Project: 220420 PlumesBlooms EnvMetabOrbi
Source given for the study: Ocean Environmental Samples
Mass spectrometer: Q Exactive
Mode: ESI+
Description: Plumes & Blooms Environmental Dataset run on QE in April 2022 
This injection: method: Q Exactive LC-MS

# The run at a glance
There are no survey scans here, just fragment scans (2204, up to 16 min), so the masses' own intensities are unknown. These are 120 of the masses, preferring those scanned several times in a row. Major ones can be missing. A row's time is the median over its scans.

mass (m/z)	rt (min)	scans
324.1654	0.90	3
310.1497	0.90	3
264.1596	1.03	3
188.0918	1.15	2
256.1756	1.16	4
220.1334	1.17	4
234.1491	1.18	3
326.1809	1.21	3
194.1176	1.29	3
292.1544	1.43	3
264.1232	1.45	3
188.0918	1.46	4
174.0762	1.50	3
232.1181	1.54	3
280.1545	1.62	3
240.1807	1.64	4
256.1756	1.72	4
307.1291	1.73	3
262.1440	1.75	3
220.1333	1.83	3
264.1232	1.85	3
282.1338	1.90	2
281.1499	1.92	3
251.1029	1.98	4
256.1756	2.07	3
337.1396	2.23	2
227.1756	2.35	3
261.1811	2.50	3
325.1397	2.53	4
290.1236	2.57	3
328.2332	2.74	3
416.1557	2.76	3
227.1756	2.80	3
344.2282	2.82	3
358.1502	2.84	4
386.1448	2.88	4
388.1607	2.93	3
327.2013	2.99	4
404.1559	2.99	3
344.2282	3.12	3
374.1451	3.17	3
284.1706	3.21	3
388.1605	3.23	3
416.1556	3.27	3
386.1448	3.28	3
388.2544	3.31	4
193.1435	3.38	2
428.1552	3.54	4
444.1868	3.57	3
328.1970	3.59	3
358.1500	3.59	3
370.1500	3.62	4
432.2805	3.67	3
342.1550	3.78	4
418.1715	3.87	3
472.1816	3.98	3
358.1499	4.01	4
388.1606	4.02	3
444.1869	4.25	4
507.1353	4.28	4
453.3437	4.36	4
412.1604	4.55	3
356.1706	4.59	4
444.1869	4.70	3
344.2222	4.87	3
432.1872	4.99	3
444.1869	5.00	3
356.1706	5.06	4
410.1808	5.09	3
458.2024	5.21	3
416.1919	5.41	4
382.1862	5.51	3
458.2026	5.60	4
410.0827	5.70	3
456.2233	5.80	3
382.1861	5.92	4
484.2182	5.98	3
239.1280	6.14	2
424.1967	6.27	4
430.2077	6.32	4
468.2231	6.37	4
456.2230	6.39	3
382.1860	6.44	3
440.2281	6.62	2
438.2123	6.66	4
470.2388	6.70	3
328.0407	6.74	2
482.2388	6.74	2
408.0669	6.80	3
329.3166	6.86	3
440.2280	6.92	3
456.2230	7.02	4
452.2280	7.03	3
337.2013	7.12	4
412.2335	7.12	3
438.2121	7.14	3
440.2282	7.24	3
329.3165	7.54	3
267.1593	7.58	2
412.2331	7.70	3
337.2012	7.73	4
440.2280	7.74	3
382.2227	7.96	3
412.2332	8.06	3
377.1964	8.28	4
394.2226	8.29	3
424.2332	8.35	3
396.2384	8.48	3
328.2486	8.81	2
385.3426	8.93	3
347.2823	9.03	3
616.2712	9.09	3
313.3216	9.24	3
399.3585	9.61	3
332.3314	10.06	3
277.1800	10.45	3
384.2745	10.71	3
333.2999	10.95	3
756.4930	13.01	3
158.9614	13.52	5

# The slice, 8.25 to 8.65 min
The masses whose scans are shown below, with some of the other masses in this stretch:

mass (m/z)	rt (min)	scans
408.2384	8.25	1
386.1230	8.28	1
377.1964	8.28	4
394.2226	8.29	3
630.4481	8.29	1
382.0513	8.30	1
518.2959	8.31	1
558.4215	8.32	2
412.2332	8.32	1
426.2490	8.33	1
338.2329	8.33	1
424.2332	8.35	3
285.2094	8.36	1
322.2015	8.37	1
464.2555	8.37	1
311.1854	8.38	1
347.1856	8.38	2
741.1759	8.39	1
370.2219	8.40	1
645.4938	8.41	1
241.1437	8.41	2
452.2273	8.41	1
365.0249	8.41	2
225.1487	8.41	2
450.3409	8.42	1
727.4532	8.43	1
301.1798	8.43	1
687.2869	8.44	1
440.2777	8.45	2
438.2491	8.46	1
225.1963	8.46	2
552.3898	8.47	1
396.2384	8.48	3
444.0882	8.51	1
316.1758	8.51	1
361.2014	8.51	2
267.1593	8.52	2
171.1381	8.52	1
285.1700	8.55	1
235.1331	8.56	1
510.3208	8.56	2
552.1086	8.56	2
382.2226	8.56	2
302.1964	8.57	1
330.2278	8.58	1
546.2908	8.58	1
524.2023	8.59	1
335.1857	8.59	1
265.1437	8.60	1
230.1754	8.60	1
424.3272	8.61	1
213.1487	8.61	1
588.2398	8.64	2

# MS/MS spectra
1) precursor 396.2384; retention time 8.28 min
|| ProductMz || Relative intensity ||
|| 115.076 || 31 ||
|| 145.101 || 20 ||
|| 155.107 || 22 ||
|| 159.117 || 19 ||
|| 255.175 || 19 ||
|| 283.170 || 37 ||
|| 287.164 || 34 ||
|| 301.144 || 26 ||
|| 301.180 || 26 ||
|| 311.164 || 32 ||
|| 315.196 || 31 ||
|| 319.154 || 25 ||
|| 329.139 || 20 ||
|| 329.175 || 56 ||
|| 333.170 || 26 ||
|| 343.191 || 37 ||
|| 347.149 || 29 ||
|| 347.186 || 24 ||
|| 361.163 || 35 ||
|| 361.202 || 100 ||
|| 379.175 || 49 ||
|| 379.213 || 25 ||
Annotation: Ion C21H34NO6+, likely [M+NH4]+ of C21H30O6; structure open.
Peak assignments:
- 115.076 C6H11O2+
- 145.101 C11H13+
- 155.107 C9H15O2+
- 159.117 C12H15+
- 255.175 C18H23O+
- 283.170 C19H23O2+
- 287.164 C18H23O3+
- 301.144 C18H21O4+
- 301.180 C19H25O3+
- 311.164 C20H23O3+
- 315.196 C20H27O3+
- 319.154 C18H23O5+
- 329.175 C20H25O4+
- 333.170 C19H25O5+
- 343.191 C21H27O4+ (2 H2O + NH3 lost)
- 347.186 C20H27O5+
- 361.202 C21H29O5+ (H2O + NH3 lost)

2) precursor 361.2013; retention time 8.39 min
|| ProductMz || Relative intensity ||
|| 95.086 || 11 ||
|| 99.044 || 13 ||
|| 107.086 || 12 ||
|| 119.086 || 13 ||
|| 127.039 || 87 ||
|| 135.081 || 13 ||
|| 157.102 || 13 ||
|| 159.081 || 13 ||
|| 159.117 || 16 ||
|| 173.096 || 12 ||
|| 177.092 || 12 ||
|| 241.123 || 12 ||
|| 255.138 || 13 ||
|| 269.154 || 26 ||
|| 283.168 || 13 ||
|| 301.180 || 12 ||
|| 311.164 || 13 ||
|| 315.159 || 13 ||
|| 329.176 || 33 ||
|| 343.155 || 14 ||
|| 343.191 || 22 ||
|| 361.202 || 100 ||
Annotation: Comes out with scan 1, and the two masses fit one molecule, C21H30O6, as [M+NH4]+ there and [M+H-H2O]+ here. So this ion is probably C21H29O5+.
Peak assignments:
- 95.086 C7H11+
- 99.044 C5H7O2+
- 107.086 C8H11+
- 119.086 C9H11+
- 127.039 C6H7O3+
- 135.081 C9H11O+
- 157.102 C12H13+
- 159.081 C11H11O+
- 159.117 C12H15+
- 173.096 C12H13O+ (C9H16O4 lost)
- 177.092 C11H13O2+ (C10H16O3 lost)
- 241.123 C16H17O2+ (C5H12O3 lost)
- 255.138 C17H19O2+ (C4H10O3 lost)
- 269.154 C18H21O2+ (C3H8O3 lost)
- 301.180 C19H25O3+ (C2H4O2 lost)
- 311.164 C20H23O3+
- 315.159 C19H23O4+ (C2H6O lost)
- 329.176 C20H25O4+ (CH4O lost)
- 343.191 C21H27O4+ (H2O lost)
- 361.202 precursor

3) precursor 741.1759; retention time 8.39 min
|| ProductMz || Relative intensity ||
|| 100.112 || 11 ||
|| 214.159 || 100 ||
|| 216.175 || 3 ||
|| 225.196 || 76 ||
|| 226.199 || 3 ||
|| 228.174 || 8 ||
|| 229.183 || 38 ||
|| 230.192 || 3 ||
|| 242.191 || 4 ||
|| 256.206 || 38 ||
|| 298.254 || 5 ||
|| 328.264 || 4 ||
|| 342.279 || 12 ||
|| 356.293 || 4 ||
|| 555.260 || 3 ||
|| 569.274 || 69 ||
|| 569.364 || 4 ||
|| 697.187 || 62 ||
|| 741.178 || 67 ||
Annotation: Neutral losses: CO2 to 697.187. By mass alone: 100.112 C6H14N+.

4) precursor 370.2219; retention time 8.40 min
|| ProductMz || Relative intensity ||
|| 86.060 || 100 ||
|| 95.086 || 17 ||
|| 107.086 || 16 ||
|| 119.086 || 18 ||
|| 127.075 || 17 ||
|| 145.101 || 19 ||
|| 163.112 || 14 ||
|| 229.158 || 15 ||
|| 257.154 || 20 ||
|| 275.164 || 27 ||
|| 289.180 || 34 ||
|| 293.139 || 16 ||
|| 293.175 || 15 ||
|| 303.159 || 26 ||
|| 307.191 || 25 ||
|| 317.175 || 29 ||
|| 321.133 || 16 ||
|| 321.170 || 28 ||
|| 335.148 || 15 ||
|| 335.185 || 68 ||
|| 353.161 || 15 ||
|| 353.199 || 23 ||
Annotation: The ion is C19H32NO6+.
Peak assignments:
- 95.086 C7H11+
- 107.086 C8H11+
- 119.086 C9H11+
- 127.075 C7H11O2+
- 145.101 C11H13+
- 163.112 C11H15O+
- 229.158 C16H21O+
- 257.154 C17H21O2+
- 275.164 C17H23O3+
- 289.180 C18H25O3+
- 293.139 C16H21O5+
- 293.175 C17H25O4+ (C2H7NO2 lost)
- 303.159 C18H23O4+
- 307.191 C18H27O4+ (CH5NO2 lost)
- 317.175 C19H25O4+ (2 H2O + NH3 lost)
- 321.170 C18H25O5+
- 335.185 C19H27O5+ (H2O + NH3 lost)

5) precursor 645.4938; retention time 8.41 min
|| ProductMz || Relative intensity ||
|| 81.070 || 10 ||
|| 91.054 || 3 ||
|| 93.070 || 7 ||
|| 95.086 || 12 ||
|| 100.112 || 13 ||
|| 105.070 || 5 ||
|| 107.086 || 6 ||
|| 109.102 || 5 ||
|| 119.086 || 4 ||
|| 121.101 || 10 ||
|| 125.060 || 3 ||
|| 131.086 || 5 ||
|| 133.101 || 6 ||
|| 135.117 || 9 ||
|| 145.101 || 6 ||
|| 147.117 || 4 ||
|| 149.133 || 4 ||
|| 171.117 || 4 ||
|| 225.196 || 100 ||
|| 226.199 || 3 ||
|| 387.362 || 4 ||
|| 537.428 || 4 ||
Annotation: Tentative composition C36H69O9+. This ion alone may not settle the call. Much of the strong signal is not assigned to this ion.

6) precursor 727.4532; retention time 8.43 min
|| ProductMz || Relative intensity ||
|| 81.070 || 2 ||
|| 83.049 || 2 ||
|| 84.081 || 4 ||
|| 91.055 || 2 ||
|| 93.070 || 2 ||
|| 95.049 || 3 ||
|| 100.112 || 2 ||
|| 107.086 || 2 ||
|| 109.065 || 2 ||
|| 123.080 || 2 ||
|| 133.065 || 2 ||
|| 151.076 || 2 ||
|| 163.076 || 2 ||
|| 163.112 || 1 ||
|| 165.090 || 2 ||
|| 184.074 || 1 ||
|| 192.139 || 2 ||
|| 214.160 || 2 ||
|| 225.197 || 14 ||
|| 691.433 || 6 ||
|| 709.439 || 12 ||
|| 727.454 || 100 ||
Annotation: Tentative composition C41H63N2O9+.
Peak assignments:
- 81.070 C6H9+
- 83.049 C5H7O+
- 84.081 C5H10N+
- 91.055 C7H7+
- 93.070 C7H9+
- 95.049 C6H7O+
- 100.112 C6H14N+
- 107.086 C8H11+
- 109.065 C7H9O+
- 123.080 C8H11O+
- 133.065 C9H9O+
- 151.076 C9H11O2+
- 163.076 C10H11O2+
- 163.112 C11H15O+
- 192.139 C12H18NO+
- 225.197 C13H25N2O+
- 691.433 C41H59N2O7+ (2 H2O lost)
- 727.454 precursor

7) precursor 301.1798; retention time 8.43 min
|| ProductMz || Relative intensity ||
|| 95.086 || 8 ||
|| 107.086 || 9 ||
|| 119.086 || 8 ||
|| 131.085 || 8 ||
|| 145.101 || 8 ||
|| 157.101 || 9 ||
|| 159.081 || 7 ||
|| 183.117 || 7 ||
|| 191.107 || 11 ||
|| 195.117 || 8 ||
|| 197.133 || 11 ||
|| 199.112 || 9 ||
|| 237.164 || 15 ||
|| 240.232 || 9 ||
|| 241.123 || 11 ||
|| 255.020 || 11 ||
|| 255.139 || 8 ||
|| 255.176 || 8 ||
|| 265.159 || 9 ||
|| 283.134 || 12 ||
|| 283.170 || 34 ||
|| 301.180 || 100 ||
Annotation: The ion is C19H25O3+.
Peak assignments:
- 95.086 C7H11+
- 107.086 C8H11+ (C11H14O3 lost)
- 119.086 C9H11+ (C10H14O3 lost)
- 131.085 C10H11+ (C9H14O3 lost)
- 145.101 C11H13+ (C8H12O3 lost)
- 157.101 C12H13+ (C7H12O3 lost)
- 159.081 C11H11O+ (C8H14O2 lost)
- 183.117 C14H15+ (C5H10O3 lost)
- 191.107 C12H15O2+ (C7H10O lost)
- 195.117 C15H15+ (C4H10O3 lost)
- 197.133 C15H17+ (C4H8O3 lost)
- 199.112 C14H15O+ (C5H10O2 lost)
- 237.164 C18H21+ (CH2O2 + H2O lost)
- 241.123 C16H17O2+ (C3H8O lost)
- 255.139 C17H19O2+ (C2H6O lost)
- 255.176 C18H23O+ (CH2O2 lost)
- 265.159 C19H21O+ (2 H2O lost)
- 283.170 C19H23O2+ (H2O lost)
- 301.180 precursor

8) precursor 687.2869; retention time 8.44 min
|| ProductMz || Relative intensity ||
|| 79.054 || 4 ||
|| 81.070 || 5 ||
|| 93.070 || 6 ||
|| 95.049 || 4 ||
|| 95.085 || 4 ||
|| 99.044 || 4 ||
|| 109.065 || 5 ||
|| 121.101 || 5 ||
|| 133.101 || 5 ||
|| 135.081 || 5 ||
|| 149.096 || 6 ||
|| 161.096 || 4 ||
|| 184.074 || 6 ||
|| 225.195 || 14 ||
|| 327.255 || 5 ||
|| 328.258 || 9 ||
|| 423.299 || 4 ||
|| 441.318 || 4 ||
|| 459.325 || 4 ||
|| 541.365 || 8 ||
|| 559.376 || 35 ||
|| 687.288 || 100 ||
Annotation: By mass alone: 149.096 C10H13O+, 135.081 C9H11O+, 133.101 C10H13+, 121.101 C9H13+, 109.065 C7H9O+, 99.044 C5H7O2+, 95.085 C7H11+, 95.049 C6H7O+, 93.070 C7H9+, 81.070 C6H9+, 79.054 C6H7+.

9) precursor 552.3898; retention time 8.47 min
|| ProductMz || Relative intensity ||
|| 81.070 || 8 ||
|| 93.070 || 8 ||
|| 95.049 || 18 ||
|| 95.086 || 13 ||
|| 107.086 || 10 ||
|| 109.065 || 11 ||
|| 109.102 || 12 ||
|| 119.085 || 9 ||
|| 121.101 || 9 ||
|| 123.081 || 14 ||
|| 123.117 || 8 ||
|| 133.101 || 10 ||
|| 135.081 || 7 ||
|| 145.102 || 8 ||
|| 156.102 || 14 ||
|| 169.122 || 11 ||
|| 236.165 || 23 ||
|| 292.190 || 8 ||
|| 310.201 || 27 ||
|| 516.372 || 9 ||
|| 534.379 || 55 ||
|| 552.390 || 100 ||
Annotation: The ion is C31H54NO7+.
Peak assignments:
- 81.070 C6H9+
- 93.070 C7H9+
- 95.049 C6H7O+
- 95.086 C7H11+
- 107.086 C8H11+
- 109.065 C7H9O+
- 109.102 C8H13+
- 119.085 C9H11+
- 121.101 C9H13+
- 123.081 C8H11O+
- 123.117 C9H15+
- 133.101 C10H13+
- 135.081 C9H11O+
- 145.102 C11H13+
- 156.102 C8H14NO2+
- 169.122 C10H17O2+
- 236.165 C14H22NO2+
- 310.201 C17H28NO4+
- 534.379 C31H52NO6+ (H2O lost)
- 552.390 precursor

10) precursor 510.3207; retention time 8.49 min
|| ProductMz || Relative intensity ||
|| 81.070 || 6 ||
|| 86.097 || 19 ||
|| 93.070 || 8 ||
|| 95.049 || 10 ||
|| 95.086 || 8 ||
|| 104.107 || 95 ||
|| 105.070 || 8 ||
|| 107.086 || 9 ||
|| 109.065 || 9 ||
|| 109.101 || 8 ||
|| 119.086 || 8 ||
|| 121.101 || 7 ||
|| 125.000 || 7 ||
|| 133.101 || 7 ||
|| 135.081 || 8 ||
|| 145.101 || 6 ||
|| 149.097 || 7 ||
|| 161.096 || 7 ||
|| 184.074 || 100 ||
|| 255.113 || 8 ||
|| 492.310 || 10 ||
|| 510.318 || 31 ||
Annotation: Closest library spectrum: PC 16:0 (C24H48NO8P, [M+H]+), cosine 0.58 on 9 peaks; too weak to name it. Ranked ion formulas (unconfirmed): C31H44NO5+, score 0.62; C24H49NO8P+, score 0.30. Under C31H44NO5+: peaks explained: 492.310 C31H42NO4+, 161.096 C11H13O+, 149.097 C10H13O+, 145.101 C11H13+, 135.081 C9H11O+, 133.101 C10H13+, 121.101 C9H13+, 119.086 C9H11+, 109.101 C8H13+, 109.065 C7H9O+, 107.086 C8H11+, 105.070 C8H9+, 104.107 C5H14NO+, 95.086 C7H11+, 95.049 C6H7O+, 93.070 C7H9+, 86.097 C5H12N+, 81.070 C6H9+.

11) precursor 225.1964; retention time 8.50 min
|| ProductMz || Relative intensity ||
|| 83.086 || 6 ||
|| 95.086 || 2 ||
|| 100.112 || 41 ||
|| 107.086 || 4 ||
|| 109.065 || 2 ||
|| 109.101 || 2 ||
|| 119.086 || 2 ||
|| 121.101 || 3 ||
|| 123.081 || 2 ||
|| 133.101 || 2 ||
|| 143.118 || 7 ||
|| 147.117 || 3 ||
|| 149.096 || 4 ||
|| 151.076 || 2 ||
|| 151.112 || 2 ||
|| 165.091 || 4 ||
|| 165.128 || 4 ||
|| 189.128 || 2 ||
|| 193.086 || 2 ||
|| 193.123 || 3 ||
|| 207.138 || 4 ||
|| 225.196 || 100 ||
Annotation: Likely Dicyclohexylurea, O=C(NC1CCCCC1)NC1CCCCC1 (C13H24N2O, [M+H]+).
Possible structures for C13H24N2O [M+H]+ (probability):
- 71% Dicyclohexylurea, O=C(NC1CCCCC1)NC1CCCCC1
- 29% other
Peak assignments:
- 83.086 C6H11+ (*C1CCCCC1)
- 100.112 C6H14N+ (*NC1CCCCC1)
- 107.086 C8H11+ (C5H14N2O lost)
- 109.065 C7H9O+ (C6H16N2 lost)
- 109.101 C8H13+ (C5H12N2O lost)
- 119.086 C9H11+
- 121.101 C9H13+ (C4H12N2O lost)
- 123.081 C8H11O+ (C5H14N2 lost)
- 143.118 C7H15N2O+ (*NC(=O)NC1CCCCC1)
- 147.117 C11H15+
- 151.112 C10H15O+ (C3H10N2 lost)
- 165.128 C11H17O+ (C2H8N2 lost)
- 225.196 precursor

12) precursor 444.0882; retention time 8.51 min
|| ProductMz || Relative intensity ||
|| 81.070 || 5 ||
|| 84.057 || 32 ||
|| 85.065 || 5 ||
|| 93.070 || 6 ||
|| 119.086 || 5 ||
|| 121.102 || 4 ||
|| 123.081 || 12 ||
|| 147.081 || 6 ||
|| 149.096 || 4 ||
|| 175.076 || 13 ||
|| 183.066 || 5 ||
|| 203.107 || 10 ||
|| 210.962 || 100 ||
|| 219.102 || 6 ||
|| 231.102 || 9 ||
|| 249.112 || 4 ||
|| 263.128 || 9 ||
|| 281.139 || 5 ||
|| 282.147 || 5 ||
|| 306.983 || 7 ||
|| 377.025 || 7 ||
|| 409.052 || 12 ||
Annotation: Ranked ion formulas (unconfirmed): C19H23ClNO7S+, score 0.42. Neutral losses: H2O + NH3 to 409.052. By mass alone: 123.081 C8H11O+, 119.086 C9H11+, 93.070 C7H9+.

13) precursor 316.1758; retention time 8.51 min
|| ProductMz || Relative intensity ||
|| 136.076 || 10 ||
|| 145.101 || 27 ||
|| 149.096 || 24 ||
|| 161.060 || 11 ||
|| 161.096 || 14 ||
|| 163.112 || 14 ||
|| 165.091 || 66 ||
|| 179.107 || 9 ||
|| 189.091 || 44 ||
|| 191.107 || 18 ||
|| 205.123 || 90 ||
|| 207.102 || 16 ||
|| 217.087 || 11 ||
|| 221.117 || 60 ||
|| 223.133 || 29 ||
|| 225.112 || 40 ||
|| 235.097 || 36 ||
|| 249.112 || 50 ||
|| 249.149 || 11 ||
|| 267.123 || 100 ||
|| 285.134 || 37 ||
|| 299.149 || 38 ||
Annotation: Ion C15H26NO6+, likely [M+NH4]+ of C15H22O6; structure open.
Peak assignments:
- 145.101 C11H13+
- 149.096 C10H13O+ (C5H13NO5 lost)
- 161.060 C10H9O2+
- 161.096 C11H13O+
- 163.112 C11H15O+ (C4H11NO5 lost)
- 165.091 C10H13O2+ (C5H13NO4 lost)
- 179.107 C11H15O2+ (C4H11NO4 lost)
- 189.091 C12H13O2+
- 191.107 C12H15O2+
- 205.123 C13H17O2+
- 207.102 C12H15O3+
- 217.087 C13H13O3+
- 221.117 C13H17O3+
- 223.133 C13H19O3+ (C2H7NO3 lost)
- 225.112 C12H17O4+ (C3H9NO2 lost)
- 235.097 C13H15O4+
- 249.112 C14H17O4+
- 267.123 C14H19O5+
- 285.134 C14H21O6+ (CH5N lost)
- 299.149 C15H23O6+ (NH3 lost)

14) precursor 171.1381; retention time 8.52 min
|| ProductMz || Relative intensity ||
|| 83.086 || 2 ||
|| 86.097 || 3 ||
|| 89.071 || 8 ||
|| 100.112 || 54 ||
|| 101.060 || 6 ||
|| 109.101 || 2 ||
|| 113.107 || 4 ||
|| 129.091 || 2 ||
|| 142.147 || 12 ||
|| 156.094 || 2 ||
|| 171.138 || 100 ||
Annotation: Ion C10H19O2+, likely [M+H]+ of C10H18O2; structure open.

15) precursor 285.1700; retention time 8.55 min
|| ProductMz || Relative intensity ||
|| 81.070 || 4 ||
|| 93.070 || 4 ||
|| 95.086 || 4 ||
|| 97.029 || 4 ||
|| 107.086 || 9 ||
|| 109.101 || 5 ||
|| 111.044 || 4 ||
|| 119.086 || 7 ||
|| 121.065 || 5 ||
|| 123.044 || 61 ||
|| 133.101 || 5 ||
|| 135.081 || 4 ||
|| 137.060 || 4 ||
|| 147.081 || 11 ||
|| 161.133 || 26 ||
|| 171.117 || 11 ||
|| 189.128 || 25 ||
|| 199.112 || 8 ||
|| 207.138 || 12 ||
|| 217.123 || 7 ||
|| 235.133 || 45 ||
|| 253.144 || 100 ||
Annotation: Ion C15H25O5+, likely [M+H]+ of C15H24O5; structure open.
Peak assignments:
- 95.086 C7H11+ (C8H14O5 lost)
- 97.029 C5H5O2+ (C10H20O3 lost)
- 107.086 C8H11+ (C7H14O5 lost)
- 109.101 C8H13+ (C7H12O5 lost)
- 111.044 C6H7O2+ (C9H18O3 lost)
- 119.086 C9H11+ (C6H14O5 lost)
- 121.065 C8H9O+ (C7H16O4 lost)
- 123.044 C7H7O2+ (C8H18O3 lost)
- 133.101 C10H13+ (C5H12O5 lost)
- 135.081 C9H11O+ (C6H14O4 lost)
- 137.060 C8H9O2+ (C7H16O3 lost)
- 147.081 C10H11O+
- 161.133 C12H17+ (C3H8O5 lost)
- 171.117 C13H15+
- 189.128 C13H17O+
- 199.112 C14H15O+
- 207.138 C13H19O2+ (C2H6O3 lost)
- 217.123 C14H17O2+
- 235.133 C14H19O3+
- 253.144 C14H21O4+ (CH4O lost)

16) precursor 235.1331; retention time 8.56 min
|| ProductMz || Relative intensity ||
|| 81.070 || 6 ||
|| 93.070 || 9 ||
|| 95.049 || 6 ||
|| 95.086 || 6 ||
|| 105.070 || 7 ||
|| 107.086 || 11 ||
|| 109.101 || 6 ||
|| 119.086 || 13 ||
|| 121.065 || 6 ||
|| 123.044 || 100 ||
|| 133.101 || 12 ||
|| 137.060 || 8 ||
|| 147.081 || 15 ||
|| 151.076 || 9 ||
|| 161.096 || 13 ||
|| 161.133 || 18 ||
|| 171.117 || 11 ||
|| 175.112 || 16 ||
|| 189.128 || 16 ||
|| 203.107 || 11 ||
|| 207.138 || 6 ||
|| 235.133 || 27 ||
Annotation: The ion is C14H19O3+.
Peak assignments:
- 81.070 C6H9+ (C8H10O3 lost)
- 93.070 C7H9+ (C7H10O3 lost)
- 95.049 C6H7O+ (C8H12O2 lost)
- 95.086 C7H11+ (C7H8O3 lost)
- 105.070 C8H9+ (C6H10O3 lost)
- 107.086 C8H11+ (C6H8O3 lost)
- 109.101 C8H13+ (C6H6O3 lost)
- 119.086 C9H11+ (C5H8O3 lost)
- 121.065 C8H9O+ (C6H10O2 lost)
- 123.044 C7H7O2+ (C7H12O lost)
- 133.101 C10H13+ (C4H6O3 lost)
- 137.060 C8H9O2+ (C6H10O lost)
- 147.081 C10H11O+ (C4H8O2 lost)
- 151.076 C9H11O2+ (C5H8O lost)
- 161.096 C11H13O+ (C3H6O2 lost)
- 161.133 C12H17+ (C2H2O3 lost)
- 171.117 C13H15+ (CH2O2 + H2O lost)
- 175.112 C12H15O+ (C2H4O2 lost)
- 189.128 C13H17O+ (CH2O2 lost)
- 203.107 C13H15O2+ (CH4O lost)
- 207.138 C13H19O2+ (CO lost)
- 235.133 precursor

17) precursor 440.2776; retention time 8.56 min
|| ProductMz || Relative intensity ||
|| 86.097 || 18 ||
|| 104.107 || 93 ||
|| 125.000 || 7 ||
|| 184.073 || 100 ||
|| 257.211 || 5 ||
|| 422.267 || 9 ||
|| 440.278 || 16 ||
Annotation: Fragments are those of a lysophosphatidylcholine. Mass fits LPC 12:0, C20H42NO7P, as [M+H]+.
Peak assignments:
- 86.097 C5H12N+
- 104.107 C5H14NO+
- 125.000 C2H6O4P+
- 184.073 C5H15NO4P+
- 257.211 C15H29O3+ (C5H14NO4P lost)
- 422.267 C20H41NO6P+ (H2O lost)
- 440.278 precursor

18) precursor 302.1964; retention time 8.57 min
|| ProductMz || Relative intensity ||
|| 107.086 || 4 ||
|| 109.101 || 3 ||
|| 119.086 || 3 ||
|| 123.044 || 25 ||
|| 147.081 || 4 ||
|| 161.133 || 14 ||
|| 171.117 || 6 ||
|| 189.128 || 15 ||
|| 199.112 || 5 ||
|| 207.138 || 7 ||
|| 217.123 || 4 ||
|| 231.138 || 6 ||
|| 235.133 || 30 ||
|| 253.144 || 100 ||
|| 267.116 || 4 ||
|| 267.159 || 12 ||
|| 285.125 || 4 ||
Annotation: Appears at about the same time as scan 15, and together they fit one molecule, C15H24O5, as [M+H]+ there and [M+NH4]+ here. So this ion is probably C15H28NO5+.
Peak assignments:
- 123.044 C7H7O2+
- 147.081 C10H11O+
- 161.133 C12H17+
- 171.117 C13H15+
- 189.128 C13H17O+
- 199.112 C14H15O+
- 207.138 C13H19O2+
- 231.138 C15H19O2+
- 235.133 C14H19O3+
- 253.144 C14H21O4+
- 267.159 C15H23O4+ (H2O + NH3 lost)

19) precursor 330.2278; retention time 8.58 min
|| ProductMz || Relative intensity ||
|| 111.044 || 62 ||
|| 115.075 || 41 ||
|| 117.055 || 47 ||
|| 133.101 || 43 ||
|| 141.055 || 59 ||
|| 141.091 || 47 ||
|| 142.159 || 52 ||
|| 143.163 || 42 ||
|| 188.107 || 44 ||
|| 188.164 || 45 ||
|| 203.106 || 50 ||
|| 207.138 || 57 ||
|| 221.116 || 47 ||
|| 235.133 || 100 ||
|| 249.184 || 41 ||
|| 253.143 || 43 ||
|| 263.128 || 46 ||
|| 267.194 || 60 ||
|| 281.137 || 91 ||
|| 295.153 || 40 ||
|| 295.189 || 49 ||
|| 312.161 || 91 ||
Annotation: The ion is C17H32NO5+.
Peak assignments:
- 111.044 C6H7O2+
- 115.075 C6H11O2+
- 117.055 C5H9O3+
- 133.101 C10H13+
- 141.055 C7H9O3+ (C10H23NO2 lost)
- 141.091 C8H13O2+ (C9H19NO3 lost)
- 188.164 C10H22NO2+ (C7H10O3 lost)
- 235.133 C14H19O3+
- 249.184 C16H25O2+
- 253.143 C14H21O4+

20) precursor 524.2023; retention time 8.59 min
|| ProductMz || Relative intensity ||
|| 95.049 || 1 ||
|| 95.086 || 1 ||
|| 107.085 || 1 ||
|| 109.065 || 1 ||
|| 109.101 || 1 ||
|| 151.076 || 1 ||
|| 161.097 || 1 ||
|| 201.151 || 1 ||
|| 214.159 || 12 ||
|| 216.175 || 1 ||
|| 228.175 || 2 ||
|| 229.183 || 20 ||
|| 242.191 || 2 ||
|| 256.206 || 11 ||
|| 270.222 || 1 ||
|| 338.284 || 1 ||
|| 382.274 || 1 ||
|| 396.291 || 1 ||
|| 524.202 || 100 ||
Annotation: Ranked ion formulas (unconfirmed): C27H30N3O8+, score 0.10.

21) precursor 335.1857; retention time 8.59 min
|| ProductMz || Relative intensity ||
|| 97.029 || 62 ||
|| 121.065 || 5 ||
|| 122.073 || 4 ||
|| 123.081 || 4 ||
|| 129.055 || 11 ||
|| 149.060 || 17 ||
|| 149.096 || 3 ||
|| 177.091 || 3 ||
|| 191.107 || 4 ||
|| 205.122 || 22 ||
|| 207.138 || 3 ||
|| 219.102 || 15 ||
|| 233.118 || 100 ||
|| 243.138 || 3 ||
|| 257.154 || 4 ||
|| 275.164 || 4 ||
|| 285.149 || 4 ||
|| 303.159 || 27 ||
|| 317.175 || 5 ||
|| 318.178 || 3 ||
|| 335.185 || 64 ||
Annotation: The ion is C19H27O5+.
Peak assignments:
- 97.029 C5H5O2+
- 121.065 C8H9O+
- 123.081 C8H11O+
- 129.055 C6H9O3+
- 149.060 C9H9O2+ (C10H18O3 lost)
- 205.122 C13H17O2+ (C6H10O3 lost)
- 219.102 C13H15O3+ (C6H12O2 lost)
- 233.118 C14H17O3+ (C5H10O2 lost)
- 303.159 C18H23O4+ (CH4O lost)
- 317.175 C19H25O4+ (H2O lost)
- 335.185 precursor

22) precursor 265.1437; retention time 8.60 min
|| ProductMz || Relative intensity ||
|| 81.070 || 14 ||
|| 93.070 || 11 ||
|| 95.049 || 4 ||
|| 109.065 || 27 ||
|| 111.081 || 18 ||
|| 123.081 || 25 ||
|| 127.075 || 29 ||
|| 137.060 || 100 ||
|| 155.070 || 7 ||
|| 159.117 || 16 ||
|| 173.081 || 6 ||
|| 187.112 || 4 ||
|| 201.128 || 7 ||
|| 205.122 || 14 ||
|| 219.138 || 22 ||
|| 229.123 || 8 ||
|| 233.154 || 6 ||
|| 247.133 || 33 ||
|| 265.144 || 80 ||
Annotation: The ion is C15H21O4+.
Peak assignments:
- 81.070 C6H9+ (C9H12O4 lost)
- 93.070 C7H9+ (C8H12O4 lost)
- 109.065 C7H9O+ (C8H12O3 lost)
- 111.081 C7H11O+ (C8H10O3 lost)
- 123.081 C8H11O+ (C7H10O3 lost)
- 127.075 C7H11O2+ (C8H10O2 lost)
- 137.060 C8H9O2+ (C7H12O2 lost)
- 155.070 C8H11O3+ (C7H10O lost)
- 159.117 C12H15+ (C3H6O4 lost)
- 173.081 C8H13O4+ (C7H8 lost)
- 187.112 C13H15O+ (C2H6O3 lost)
- 201.128 C14H17O+ (CH2O2 + H2O lost)
- 205.122 C13H17O2+ (C2H4O2 lost)
- 219.138 C14H19O2+ (CH2O2 lost)
- 229.123 C15H17O2+ (2 H2O lost)
- 247.133 C15H19O3+ (H2O lost)
- 265.144 precursor

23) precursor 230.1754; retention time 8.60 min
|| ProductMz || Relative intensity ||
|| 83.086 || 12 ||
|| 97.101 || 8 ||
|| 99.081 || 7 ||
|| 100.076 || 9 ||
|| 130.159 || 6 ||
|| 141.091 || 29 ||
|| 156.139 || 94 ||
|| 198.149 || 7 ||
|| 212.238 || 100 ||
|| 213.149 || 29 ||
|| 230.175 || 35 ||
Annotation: The ion is C12H24NO3+.
Peak assignments:
- 83.086 C6H11+ (C6H13NO3 lost)
- 97.101 C7H13+ (C5H11NO3 lost)
- 99.081 C6H11O+ (C6H13NO2 lost)
- 141.091 C8H13O2+ (C4H11NO lost)
- 156.139 C9H18NO+ (C3H6O2 lost)
- 198.149 C11H20NO2+ (CH4O lost)
- 213.149 C12H21O3+ (NH3 lost)
- 230.175 precursor

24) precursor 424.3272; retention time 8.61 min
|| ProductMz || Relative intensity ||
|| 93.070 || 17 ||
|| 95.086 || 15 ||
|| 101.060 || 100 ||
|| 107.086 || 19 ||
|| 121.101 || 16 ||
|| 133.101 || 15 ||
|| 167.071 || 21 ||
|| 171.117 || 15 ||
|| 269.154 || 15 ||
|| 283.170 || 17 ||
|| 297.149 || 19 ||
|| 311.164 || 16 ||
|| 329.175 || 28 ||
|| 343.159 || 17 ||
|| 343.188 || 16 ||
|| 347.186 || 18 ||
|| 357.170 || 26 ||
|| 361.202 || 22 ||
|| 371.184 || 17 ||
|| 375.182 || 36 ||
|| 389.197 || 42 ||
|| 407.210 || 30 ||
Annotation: Tentative composition C21H46NO7+. This spectrum alone may not be enough to confirm it.
Possible structures for C21H42O7 [M+NH4]+ (probability):
- 26% C=CCOCC(C)OCC(C)OCC(C)OCC(C)OCC(C)OCC(C)O
- 74% other
Peak assignments:
- 93.070 C7H9+
- 95.086 C7H11+
- 101.060 C5H9O2+
- 107.086 C8H11+
- 121.101 C9H13+
- 133.101 C10H13+
- 167.071 C9H11O3+
- 171.117 C13H15+

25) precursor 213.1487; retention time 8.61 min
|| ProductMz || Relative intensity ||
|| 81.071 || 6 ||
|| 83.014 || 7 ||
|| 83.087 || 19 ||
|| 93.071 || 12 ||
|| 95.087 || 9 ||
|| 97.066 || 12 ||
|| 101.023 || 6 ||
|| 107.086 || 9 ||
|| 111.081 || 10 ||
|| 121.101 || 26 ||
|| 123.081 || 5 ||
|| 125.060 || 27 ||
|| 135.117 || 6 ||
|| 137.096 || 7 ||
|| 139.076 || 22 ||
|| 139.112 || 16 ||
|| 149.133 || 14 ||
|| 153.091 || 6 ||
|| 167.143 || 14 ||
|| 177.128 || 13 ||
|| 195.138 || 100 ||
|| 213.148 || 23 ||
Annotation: The ion is C12H21O3+.
Peak assignments:
- 101.023 C4H5O3+ (C8H16 lost)
- 107.086 C8H11+ (C4H10O3 lost)
- 111.081 C7H11O+ (C5H10O2 lost)
- 121.101 C9H13+ (C3H8O3 lost)
- 123.081 C8H11O+ (C4H10O2 lost)
- 125.060 C7H9O2+ (C5H12O lost)
- 135.117 C10H15+ (C2H6O3 lost)
- 137.096 C9H13O+ (C3H8O2 lost)
- 139.076 C8H11O2+ (C4H10O lost)
- 139.112 C9H15O+ (C3H6O2 lost)
- 149.133 C11H17+ (CH2O2 + H2O lost)
- 153.091 C9H13O2+ (C3H8O lost)
- 167.143 C11H19O+ (CH2O2 lost)
- 177.128 C12H17O+ (2 H2O lost)
- 195.138 C12H19O2+ (H2O lost)
- 213.148 precursor

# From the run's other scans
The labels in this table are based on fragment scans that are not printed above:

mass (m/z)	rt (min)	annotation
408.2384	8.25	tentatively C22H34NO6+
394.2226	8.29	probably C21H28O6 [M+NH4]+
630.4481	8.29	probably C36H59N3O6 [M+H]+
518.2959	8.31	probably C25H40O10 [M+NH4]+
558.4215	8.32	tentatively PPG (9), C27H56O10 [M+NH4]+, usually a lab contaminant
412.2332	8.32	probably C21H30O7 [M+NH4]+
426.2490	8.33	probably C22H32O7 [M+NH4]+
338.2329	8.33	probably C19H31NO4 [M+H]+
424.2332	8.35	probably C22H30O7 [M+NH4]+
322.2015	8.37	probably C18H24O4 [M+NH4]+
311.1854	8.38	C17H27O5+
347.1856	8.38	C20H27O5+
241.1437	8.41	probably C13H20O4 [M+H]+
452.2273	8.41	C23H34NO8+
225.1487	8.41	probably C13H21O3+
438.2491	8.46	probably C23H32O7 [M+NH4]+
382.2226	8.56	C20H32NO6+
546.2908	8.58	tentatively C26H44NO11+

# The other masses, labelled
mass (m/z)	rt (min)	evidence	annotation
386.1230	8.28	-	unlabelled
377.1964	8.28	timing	probably [M+H-H2O]+ of the molecule that gives 412.2332 (C21H30O7)
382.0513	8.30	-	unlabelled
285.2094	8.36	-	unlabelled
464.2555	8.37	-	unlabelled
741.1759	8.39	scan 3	unlabelled
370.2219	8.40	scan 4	C19H32NO6+
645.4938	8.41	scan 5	tentatively C36H69O9+ (the spectrum may be mixed)
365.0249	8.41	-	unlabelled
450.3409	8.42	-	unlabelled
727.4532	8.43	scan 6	tentatively C41H63N2O9+
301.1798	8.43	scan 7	C19H25O3+
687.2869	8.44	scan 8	unlabelled
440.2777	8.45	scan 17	LPC 12:0, C20H42NO7P [M+H]+
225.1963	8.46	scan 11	likely Dicyclohexylurea, C13H24N2O [M+H]+, usually a lab contaminant
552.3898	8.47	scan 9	C31H54NO7+
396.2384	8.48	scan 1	probably C21H30O6 [M+NH4]+
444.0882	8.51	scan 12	unlabelled
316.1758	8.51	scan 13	probably C15H22O6 [M+NH4]+
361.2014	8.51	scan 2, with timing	probably [M+H-H2O]+ of the molecule that gives 396.2384 (C21H30O6)
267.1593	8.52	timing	probably [M+H-H2O]+ of the molecule that gives 285.1700 (C15H24O5)
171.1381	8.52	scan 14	probably C10H18O2 [M+H]+
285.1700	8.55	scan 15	probably C15H24O5 [M+H]+
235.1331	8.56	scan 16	C14H19O3+
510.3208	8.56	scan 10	unlabelled
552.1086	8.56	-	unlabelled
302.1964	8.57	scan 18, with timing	probably [M+NH4]+ of the molecule that gives 285.1700 (C15H24O5)
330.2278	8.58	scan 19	C17H32NO5+
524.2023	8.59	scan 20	unlabelled
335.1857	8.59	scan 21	C19H27O5+
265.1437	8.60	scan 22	C15H21O4+
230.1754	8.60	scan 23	C12H24NO3+
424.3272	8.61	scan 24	tentatively C21H46NO7+
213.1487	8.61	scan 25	C12H21O3+
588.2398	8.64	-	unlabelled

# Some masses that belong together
- At 8.32 min, 2 masses probably come from one molecule, C21H30O7: 412.2332 [M+NH4]+ and 377.1964 [M+H-H2O]+.
- At 8.48 min, 2 masses probably come from one molecule, C21H30O6: 396.2384 [M+NH4]+ and 361.2014 [M+H-H2O]+.
- At 8.55 min, 3 masses probably come from one molecule, C15H24O5: 285.1700 [M+H]+, 302.1964 [M+NH4]+ and 267.1593 [M+H-H2O]+.